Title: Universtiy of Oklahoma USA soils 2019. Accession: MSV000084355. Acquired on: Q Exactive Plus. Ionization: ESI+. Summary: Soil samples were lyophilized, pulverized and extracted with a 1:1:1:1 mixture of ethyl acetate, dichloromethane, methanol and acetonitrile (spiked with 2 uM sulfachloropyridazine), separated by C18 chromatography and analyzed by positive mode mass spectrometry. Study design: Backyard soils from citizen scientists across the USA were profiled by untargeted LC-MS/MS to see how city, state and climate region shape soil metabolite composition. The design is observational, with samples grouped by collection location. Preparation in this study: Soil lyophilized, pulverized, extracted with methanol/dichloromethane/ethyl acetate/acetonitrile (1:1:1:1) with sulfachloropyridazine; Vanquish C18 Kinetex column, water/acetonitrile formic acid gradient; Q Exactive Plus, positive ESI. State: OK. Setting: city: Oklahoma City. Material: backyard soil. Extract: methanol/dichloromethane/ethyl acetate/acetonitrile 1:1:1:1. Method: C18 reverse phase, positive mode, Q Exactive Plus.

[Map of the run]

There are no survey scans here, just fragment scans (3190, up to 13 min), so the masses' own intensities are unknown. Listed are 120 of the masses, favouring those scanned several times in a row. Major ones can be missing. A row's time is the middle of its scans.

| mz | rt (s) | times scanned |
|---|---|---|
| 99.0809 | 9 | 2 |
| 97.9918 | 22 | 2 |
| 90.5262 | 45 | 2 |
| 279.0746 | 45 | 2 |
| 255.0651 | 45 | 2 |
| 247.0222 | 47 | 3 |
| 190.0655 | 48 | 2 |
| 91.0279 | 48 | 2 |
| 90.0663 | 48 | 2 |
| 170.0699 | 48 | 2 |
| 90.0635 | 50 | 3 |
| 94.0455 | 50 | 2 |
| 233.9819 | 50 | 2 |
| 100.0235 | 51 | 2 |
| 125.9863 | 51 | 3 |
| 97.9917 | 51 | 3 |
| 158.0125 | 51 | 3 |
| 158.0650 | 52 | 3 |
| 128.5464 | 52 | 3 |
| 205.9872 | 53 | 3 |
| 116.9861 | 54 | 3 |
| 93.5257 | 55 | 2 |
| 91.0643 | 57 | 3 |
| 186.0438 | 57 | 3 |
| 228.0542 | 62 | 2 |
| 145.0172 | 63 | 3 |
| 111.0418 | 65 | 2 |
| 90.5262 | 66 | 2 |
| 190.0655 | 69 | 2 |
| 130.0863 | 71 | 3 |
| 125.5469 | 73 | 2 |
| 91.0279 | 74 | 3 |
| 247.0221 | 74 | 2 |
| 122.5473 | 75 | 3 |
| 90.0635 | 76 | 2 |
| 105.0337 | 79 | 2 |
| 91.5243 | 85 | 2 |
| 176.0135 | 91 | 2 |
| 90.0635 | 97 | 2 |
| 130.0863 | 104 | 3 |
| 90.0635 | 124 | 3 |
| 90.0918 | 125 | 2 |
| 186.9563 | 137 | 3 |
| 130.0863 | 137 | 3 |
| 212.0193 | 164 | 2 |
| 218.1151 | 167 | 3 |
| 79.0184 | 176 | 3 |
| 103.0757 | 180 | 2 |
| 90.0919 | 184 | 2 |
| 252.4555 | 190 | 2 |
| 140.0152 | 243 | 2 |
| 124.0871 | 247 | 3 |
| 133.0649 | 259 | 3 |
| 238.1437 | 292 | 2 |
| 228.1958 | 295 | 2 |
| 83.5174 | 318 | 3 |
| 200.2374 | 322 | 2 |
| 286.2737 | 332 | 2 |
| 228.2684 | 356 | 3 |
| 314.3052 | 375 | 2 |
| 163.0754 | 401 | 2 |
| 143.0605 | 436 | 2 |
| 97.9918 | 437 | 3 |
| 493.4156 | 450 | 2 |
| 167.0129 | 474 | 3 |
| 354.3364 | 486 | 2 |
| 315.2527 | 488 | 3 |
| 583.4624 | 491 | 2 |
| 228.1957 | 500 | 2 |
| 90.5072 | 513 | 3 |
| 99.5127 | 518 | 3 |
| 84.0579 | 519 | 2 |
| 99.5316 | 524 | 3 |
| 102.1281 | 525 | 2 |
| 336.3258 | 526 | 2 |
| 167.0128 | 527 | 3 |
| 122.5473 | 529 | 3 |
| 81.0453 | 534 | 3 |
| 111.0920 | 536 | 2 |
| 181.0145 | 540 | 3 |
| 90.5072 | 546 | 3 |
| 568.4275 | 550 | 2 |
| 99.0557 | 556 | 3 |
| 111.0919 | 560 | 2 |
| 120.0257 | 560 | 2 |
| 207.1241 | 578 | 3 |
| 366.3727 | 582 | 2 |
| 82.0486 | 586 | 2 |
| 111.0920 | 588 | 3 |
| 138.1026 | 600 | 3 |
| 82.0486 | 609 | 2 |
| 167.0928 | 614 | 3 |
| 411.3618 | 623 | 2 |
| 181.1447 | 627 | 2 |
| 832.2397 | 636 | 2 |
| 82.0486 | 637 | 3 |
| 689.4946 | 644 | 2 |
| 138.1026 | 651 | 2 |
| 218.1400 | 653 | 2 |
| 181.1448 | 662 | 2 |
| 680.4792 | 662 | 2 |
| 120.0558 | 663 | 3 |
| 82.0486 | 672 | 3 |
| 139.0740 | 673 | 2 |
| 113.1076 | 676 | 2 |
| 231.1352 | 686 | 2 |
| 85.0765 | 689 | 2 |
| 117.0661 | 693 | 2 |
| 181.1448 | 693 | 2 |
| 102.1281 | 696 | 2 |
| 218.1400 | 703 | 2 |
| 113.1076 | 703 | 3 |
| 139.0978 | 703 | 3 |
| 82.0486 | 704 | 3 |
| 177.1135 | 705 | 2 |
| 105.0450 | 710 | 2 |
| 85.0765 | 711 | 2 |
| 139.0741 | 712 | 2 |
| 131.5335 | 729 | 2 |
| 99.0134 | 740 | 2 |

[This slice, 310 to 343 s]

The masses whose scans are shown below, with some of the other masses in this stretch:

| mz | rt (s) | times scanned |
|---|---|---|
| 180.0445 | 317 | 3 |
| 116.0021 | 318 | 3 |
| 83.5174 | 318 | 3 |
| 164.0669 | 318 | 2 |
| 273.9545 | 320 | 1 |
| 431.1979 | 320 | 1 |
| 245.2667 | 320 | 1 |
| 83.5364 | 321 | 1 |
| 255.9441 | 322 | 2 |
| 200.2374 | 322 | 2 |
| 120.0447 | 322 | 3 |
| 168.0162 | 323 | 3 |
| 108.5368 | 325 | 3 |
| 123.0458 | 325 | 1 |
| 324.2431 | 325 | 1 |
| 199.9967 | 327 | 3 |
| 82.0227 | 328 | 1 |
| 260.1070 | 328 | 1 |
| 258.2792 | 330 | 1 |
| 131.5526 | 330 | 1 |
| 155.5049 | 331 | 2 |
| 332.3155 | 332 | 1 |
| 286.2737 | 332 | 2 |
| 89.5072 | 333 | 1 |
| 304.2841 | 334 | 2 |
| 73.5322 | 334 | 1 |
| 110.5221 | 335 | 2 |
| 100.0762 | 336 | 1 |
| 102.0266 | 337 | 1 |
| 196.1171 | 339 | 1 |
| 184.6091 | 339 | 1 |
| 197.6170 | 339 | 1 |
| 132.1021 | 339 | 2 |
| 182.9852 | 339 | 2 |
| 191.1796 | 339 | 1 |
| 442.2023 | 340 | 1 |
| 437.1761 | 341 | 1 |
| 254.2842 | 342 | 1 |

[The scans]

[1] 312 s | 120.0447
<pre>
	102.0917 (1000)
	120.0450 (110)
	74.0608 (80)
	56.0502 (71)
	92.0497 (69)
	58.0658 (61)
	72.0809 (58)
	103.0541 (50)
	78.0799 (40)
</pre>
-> Small ions: 92.0497 C6H6N+, 58.0658 C3H8N+, 56.0502 C3H6N+. Formula: undetermined. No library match.

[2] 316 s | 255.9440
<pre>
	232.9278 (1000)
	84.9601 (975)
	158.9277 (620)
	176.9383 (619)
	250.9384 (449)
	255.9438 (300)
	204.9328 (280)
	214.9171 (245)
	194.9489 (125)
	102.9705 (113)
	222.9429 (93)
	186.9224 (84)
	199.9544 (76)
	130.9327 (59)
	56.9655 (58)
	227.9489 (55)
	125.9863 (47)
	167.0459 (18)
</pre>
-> Likely inorganic or metal-containing ion. Confidence 0.80.

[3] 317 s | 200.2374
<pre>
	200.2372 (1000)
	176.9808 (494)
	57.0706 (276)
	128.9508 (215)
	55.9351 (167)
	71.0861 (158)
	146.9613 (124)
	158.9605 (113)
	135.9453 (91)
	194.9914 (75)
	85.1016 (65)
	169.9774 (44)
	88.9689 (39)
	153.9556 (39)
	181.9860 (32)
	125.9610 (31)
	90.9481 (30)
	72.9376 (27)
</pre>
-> Ion formula probably C13H30N+. This spectrum alone may not be enough to confirm it.

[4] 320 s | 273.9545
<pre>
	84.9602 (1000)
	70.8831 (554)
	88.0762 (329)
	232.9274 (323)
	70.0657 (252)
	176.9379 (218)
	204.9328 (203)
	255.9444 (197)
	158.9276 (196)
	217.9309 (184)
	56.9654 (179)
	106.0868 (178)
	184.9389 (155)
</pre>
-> Likely inorganic or metal-containing ion. This scan alone may not settle the call. Confidence 0.78.

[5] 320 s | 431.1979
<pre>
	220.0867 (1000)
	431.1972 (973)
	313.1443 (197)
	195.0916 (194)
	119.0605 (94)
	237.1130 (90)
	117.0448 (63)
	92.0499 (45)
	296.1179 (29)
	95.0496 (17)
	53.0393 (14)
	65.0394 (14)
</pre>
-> Tentatively 2-N,2-N,4-N,6-N-tetraphenyl-1,3,5-triazine-2,4,6-triamine, c1ccc(Nc2nc(Nc3ccccc3)nc(N(c3ccccc3)c3ccccc3)n2)cc1 (C27H22N6, [M+H]+). Confidence 0.67.
Structure candidates for C27H22N6 [M+H]+, most likely first: 0.67 2-N,2-N,4-N,6-N-tetraphenyl-1,3,5-triazine-2,4,6-triamine, c1ccc(Nc2nc(Nc3ccccc3)nc(N(c3ccccc3)c3ccccc3)n2)cc1; 0.33 other
Peak assignments: m/z 431.1972 precursor; m/z 313.1443 C20H17N4+ (loss of C7H6N2); m/z 237.1130 C14H13N4+ (loss of C13H10N2); m/z 220.0867 C14H10N3+; m/z 195.0916 C13H11N2+; m/z 119.0605 C7H7N2+; m/z 117.0448 C7H5N2+; m/z 92.0499 C6H6N+

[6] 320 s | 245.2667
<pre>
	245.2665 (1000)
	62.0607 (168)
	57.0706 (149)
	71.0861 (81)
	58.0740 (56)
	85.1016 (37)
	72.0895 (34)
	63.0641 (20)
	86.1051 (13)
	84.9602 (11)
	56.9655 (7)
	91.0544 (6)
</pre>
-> Ion C15H34NO+, likely [M+H]+ of C15H33NO; structure open. The selected precursor is its M+1 isotope peak. Confidence 0.92.

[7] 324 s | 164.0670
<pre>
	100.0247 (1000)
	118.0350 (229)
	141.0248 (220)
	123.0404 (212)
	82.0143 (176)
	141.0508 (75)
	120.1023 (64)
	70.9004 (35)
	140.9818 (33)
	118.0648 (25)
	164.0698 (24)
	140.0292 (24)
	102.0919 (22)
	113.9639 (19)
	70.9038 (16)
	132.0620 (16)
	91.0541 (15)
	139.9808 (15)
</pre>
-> Reads as magnesium adduct ion (MgC6H10N3O+). Confidence 0.56.

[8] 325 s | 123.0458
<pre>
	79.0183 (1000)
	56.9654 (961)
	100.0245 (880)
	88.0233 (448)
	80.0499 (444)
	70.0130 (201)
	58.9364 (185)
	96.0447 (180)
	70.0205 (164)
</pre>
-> Small ions: 79.0183 C5H3O+. Formula: undetermined. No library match.

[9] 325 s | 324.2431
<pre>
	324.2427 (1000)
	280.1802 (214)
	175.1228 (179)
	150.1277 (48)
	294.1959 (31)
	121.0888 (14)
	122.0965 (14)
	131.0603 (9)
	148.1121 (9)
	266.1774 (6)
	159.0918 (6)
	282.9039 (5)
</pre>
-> The ion is C21H30N3+. Confidence 0.91. Class: Benzene and substituted derivatives.
Peak assignments: m/z 324.2427 precursor; m/z 294.1959 C19H24N3+ (loss of C2H6); m/z 280.1802 C18H22N3+ (loss of C3H8); m/z 175.1228 C11H15N2+ (loss of C10H15N); m/z 150.1277 C10H16N+ (loss of C11H14N2); m/z 148.1121 C10H14N+ (loss of C11H16N2); m/z 131.0603 C8H7N2+ (loss of C13H23N); m/z 122.0965 C8H12N+

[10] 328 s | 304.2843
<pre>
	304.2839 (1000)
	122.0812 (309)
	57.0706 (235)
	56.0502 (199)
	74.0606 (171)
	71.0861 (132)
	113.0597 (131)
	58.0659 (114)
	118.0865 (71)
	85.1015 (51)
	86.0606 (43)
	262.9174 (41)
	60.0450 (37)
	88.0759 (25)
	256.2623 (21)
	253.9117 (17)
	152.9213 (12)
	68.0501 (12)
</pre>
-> Ion C17H38NO3+, likely [M+H]+ of C17H37NO3; structure open. Confidence 0.83.
Structure candidates for C17H37NO3 [M+H]+, most likely first: 0.49 N,N-bis(2-hydroxyethyl)tridecan-1-amine oxide, CCCCCCCCCCCCC[N+]([O-])(CCO)CCO; 0.51 other
Peak assignments: m/z 304.2839 precursor; m/z 122.0812 C4H12NO3+ (loss of C13H26); m/z 118.0865 C5H12NO2+ (loss of C12H26O); m/z 113.0597 C6H9O2+; m/z 88.0759 C4H10NO+; m/z 86.0606 C4H8NO+; m/z 85.1015 C6H13+; m/z 74.0606 C3H8NO+; m/z 71.0861 C5H11+; m/z 60.0450 C2H6NO+; m/z 58.0659 C3H8N+; m/z 57.0706 C4H9+; m/z 56.0502 C3H6N+

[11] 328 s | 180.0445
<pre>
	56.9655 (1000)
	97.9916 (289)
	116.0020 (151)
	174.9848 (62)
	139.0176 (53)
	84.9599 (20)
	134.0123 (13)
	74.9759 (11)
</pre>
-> Reads as calcium adduct ion (CaC6H10N3O+). Confidence 0.59.

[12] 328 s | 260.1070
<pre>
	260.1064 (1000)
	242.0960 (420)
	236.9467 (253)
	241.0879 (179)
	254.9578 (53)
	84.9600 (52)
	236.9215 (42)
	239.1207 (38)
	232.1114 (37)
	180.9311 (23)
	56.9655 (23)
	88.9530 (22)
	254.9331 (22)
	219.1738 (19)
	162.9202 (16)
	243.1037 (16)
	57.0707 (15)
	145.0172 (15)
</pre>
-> Ion C18H14NO+, likely [M+H]+ of C18H13NO; structure open.

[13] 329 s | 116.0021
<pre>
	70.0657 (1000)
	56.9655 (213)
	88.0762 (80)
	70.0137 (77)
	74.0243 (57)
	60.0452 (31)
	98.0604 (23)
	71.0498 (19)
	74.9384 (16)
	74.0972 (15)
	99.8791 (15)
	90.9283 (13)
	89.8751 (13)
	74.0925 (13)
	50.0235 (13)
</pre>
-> Formula: undetermined. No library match.

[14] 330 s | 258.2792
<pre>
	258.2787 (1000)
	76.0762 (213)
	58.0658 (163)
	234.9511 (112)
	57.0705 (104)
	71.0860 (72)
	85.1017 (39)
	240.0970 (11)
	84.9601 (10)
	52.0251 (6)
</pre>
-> Ion C16H36NO+, likely [M+H]+ of C16H35NO; structure open. Confidence 0.98.
Peak assignments: m/z 258.2787 precursor; m/z 85.1017 C6H13+ (loss of C10H23NO); m/z 76.0762 C3H10NO+ (loss of C13H26); m/z 71.0860 C5H11+ (loss of C11H25NO); m/z 58.0658 C3H8N+; m/z 57.0705 C4H9+

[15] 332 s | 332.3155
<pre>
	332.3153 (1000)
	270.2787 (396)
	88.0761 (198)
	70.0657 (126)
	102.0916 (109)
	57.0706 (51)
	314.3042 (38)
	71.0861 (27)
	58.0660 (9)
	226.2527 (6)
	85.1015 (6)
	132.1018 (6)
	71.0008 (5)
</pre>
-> Ion C19H42NO3+, likely [M+H]+ of C19H41NO3; structure open. Confidence 0.92.
Structure candidates for C19H41NO3 [M+H]+, most likely first: 0.20 CCCCCCCCCCCCCN(CCO)CCOCCO (in silico); 0.80 other
Peak assignments: m/z 332.3153 precursor; m/z 270.2787 C17H36NO+ (loss of C2H6O2); m/z 102.0916 C5H12NO+; m/z 88.0761 C4H10NO+; m/z 71.0861 C5H11+; m/z 70.0657 C4H8N+; m/z 57.0706 C4H9+

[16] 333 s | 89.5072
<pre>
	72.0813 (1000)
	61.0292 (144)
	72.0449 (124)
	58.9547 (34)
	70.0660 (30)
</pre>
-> Formula: undetermined. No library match.

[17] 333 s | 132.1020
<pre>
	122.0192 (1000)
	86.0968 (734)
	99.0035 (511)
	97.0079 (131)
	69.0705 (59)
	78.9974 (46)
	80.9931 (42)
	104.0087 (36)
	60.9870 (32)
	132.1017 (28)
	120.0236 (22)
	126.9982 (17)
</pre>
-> The ion is C6H14NO2+. Some main peaks are unassigned, so the spectrum may be mixed.

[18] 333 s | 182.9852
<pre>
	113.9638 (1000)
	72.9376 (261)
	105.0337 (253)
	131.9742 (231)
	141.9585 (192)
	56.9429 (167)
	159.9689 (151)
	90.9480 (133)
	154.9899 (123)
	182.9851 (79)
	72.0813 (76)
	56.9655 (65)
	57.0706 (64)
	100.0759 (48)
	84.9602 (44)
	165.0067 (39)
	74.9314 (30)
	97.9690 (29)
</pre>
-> Likely inorganic or metal-containing ion. Confidence 0.80.

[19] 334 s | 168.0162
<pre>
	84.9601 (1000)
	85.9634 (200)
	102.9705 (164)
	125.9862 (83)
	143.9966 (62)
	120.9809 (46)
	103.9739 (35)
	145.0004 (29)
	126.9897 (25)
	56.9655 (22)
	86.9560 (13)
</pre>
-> Likely inorganic or metal-containing ion. Confidence 0.80.

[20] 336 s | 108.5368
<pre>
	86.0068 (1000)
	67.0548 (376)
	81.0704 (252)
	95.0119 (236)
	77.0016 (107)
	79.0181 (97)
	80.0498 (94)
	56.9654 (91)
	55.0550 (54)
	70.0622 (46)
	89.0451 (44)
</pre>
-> Formula: undetermined. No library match.

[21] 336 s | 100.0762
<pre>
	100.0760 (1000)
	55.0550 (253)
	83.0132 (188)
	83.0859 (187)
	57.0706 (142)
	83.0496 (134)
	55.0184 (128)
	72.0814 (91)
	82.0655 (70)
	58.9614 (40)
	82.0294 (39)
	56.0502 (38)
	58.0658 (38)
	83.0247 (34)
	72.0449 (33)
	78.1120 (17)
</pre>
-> Ion C5H10NO+, likely [M+H]+ of C5H9NO; structure open. Confidence 0.72.
Peak assignments: m/z 100.0760 precursor; m/z 83.0496 C5H7O+ (loss of NH3); m/z 82.0655 C5H8N+ (loss of H2O); m/z 72.0814 C4H10N+ (loss of CO); m/z 72.0449 C3H6NO+ (loss of C2H4); m/z 58.0658 C3H8N+ (loss of C2H2O); m/z 57.0706 C4H9+ (loss of HNCO); m/z 56.0502 C3H6N+ (loss of C2H4O); m/z 55.0550 C4H7+ (loss of CH3NO); m/z 55.0184 C3H3O+ (loss of C2H7N)

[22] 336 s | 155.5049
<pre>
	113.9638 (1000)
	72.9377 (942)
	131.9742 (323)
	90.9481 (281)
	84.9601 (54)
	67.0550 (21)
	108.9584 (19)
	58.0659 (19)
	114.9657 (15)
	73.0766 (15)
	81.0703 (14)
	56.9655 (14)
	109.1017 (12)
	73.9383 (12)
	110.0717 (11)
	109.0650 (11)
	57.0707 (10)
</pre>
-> Likely inorganic or metal-containing ion. Confidence 0.80.

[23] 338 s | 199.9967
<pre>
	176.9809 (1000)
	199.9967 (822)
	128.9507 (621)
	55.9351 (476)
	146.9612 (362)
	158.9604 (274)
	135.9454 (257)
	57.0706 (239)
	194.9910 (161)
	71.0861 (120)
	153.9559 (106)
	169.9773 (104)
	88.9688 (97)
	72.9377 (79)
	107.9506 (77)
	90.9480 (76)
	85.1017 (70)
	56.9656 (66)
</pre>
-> Likely inorganic or metal-containing ion. Confidence 0.80.

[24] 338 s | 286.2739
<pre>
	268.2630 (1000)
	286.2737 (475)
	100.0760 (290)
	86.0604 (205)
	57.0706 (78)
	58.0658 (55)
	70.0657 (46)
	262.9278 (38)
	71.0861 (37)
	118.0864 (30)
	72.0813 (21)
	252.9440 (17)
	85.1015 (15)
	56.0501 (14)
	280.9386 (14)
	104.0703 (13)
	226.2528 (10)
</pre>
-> Ion C17H36NO2+, likely [M+H]+ of C17H35NO2; structure open. Confidence 0.90.
Peak assignments: m/z 286.2737 precursor; m/z 268.2630 C17H34NO+ (loss of H2O); m/z 100.0760 C5H10NO+ (loss of C12H26O); m/z 86.0604 C4H8NO+; m/z 70.0657 C4H8N+; m/z 58.0658 C3H8N+; m/z 57.0706 C4H9+

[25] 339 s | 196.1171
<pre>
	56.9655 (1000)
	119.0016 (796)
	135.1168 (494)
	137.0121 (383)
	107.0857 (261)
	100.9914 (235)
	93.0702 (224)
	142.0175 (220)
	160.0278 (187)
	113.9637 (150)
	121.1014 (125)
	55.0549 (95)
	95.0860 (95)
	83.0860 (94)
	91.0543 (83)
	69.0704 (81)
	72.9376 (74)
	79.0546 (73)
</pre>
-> Small ions: 135.1168 C10H15+, 121.1014 C9H13+, 107.0857 C8H11+, 95.0860 C7H11+, 93.0702 C7H9+, 91.0543 C7H7+, 83.0860 C6H11+, 79.0546 C6H7+, 69.0704 C5H9+, 55.0549 C4H7+. Formula: undetermined. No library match.

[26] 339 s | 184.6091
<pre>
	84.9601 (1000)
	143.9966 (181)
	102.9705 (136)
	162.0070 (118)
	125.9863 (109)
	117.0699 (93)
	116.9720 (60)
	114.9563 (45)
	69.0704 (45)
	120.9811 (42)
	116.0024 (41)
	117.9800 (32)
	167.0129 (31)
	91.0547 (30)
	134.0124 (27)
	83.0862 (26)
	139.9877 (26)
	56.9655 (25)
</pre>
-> Likely inorganic or metal-containing ion. Confidence 0.80.

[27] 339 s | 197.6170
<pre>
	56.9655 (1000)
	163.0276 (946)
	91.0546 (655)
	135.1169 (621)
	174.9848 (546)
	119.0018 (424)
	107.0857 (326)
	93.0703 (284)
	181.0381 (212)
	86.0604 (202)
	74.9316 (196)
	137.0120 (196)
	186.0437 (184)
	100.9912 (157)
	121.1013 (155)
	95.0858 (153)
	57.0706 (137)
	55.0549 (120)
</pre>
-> Formula: undetermined. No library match.

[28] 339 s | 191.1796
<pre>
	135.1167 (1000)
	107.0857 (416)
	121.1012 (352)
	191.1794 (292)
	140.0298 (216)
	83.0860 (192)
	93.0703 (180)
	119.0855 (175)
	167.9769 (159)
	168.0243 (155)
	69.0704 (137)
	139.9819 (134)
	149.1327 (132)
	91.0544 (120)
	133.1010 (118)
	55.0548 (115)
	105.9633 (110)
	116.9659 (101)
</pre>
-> The ion is C14H23+. Confidence 1.00.
Peak assignments: m/z 191.1794 precursor; m/z 149.1327 C11H17+ (loss of C3H6); m/z 135.1167 C10H15+ (loss of C4H8); m/z 133.1010 C10H13+ (loss of C4H10); m/z 121.1012 C9H13+ (loss of C5H10); m/z 119.0855 C9H11+ (loss of C5H12); m/z 107.0857 C8H11+ (loss of C6H12); m/z 93.0703 C7H9+ (loss of C7H14); m/z 91.0544 C7H7+ (loss of C7H16); m/z 83.0860 C6H11+ (loss of C8H12); m/z 69.0704 C5H9+ (loss of C9H14); m/z 55.0548 C4H7+ (loss of C10H16)

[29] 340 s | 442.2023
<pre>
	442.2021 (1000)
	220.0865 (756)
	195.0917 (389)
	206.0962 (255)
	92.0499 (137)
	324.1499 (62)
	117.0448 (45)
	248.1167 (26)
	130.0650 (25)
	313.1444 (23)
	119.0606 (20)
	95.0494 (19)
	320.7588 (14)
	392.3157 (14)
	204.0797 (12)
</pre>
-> Ion C29H24N5+, likely [M+H]+ of C29H23N5; structure open. Confidence 0.94.
Peak assignments: m/z 442.2021 precursor; m/z 324.1499 C22H18N3+ (loss of C7H6N2); m/z 220.0865 C14H10N3+; m/z 206.0962 C15H12N+; m/z 195.0917 C13H11N2+; m/z 117.0448 C7H5N2+; m/z 92.0499 C6H6N+

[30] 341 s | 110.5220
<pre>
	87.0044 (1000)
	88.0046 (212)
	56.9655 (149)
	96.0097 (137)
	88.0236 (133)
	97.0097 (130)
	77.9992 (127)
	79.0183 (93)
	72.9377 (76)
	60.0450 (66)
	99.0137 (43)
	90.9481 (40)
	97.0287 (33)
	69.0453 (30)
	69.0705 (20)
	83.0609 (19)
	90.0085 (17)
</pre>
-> Formula: undetermined. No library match.

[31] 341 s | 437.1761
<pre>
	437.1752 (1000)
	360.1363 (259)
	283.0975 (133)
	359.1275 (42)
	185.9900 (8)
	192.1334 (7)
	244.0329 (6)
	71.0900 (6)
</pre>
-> Tentative formulas, best first: C26H26FO5+ 0.25. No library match.

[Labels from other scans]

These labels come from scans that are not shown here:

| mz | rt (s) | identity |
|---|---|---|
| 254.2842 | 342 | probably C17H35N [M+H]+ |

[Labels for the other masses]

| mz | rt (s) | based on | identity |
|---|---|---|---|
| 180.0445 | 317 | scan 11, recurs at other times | probably a calcium adduct ion (perhaps background, or a peak's tail) |
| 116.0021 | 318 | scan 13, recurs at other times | not assigned (perhaps background, or a peak's tail) |
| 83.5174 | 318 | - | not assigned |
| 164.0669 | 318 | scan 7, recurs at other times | probably a magnesium adduct ion (perhaps background, or a peak's tail) |
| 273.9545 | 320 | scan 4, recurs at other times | probably an inorganic or metal-containing ion (perhaps background, or a peak's tail) |
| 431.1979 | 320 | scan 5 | tentatively 2-N,2-N,4-N,6-N-tetraphenyl-1,3,5-triazine-2,4,6-triamine, C27H22N6 [M+H]+, usually a lab contaminant |
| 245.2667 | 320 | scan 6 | perhaps an isotope peak of C15H34NO+ |
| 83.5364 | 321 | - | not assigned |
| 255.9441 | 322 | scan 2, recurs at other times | probably an inorganic or metal-containing ion (perhaps background, or a peak's tail) |
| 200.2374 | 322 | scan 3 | tentatively C13H30N+ |
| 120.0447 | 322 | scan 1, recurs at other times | not assigned (perhaps background, or a peak's tail) |
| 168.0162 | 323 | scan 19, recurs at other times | probably an inorganic or metal-containing ion (perhaps background, or a peak's tail) |
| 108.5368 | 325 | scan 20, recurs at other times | not assigned (perhaps background, or a peak's tail) |
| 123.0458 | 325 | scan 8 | not assigned |
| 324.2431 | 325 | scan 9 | C21H30N3+ |
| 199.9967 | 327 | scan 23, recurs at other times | probably an inorganic or metal-containing ion (perhaps background, or a peak's tail) |
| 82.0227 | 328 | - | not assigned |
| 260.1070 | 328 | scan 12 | probably C18H13NO [M+H]+ |
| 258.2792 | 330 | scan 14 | probably C16H35NO [M+H]+ |
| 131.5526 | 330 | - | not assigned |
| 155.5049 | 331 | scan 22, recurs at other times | probably an inorganic or metal-containing ion (perhaps background, or a peak's tail) |
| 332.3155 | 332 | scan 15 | probably C19H41NO3 [M+H]+ |
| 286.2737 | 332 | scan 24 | probably C17H35NO2 [M+H]+ |
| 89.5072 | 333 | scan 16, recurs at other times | not assigned (perhaps background, or a peak's tail) |
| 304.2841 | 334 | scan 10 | probably C17H37NO3 [M+H]+ |
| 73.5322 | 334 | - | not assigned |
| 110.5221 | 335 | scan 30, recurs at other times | not assigned (perhaps background, or a peak's tail) |
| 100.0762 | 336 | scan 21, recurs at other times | probably C5H9NO [M+H]+ (perhaps background, or a peak's tail) |
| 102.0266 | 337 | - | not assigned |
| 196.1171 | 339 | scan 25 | not assigned |
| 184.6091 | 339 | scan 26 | probably an inorganic or metal-containing ion |
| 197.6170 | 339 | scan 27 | not assigned |
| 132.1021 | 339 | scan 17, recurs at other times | probably C6H14NO2+ (the spectrum may be mixed) (perhaps background, or a peak's tail) |
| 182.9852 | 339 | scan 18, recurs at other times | probably an inorganic or metal-containing ion (perhaps background, or a peak's tail) |
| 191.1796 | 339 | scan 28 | C14H23+ |
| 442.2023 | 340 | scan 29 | probably C29H23N5 [M+H]+ |
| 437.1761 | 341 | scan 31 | not assigned |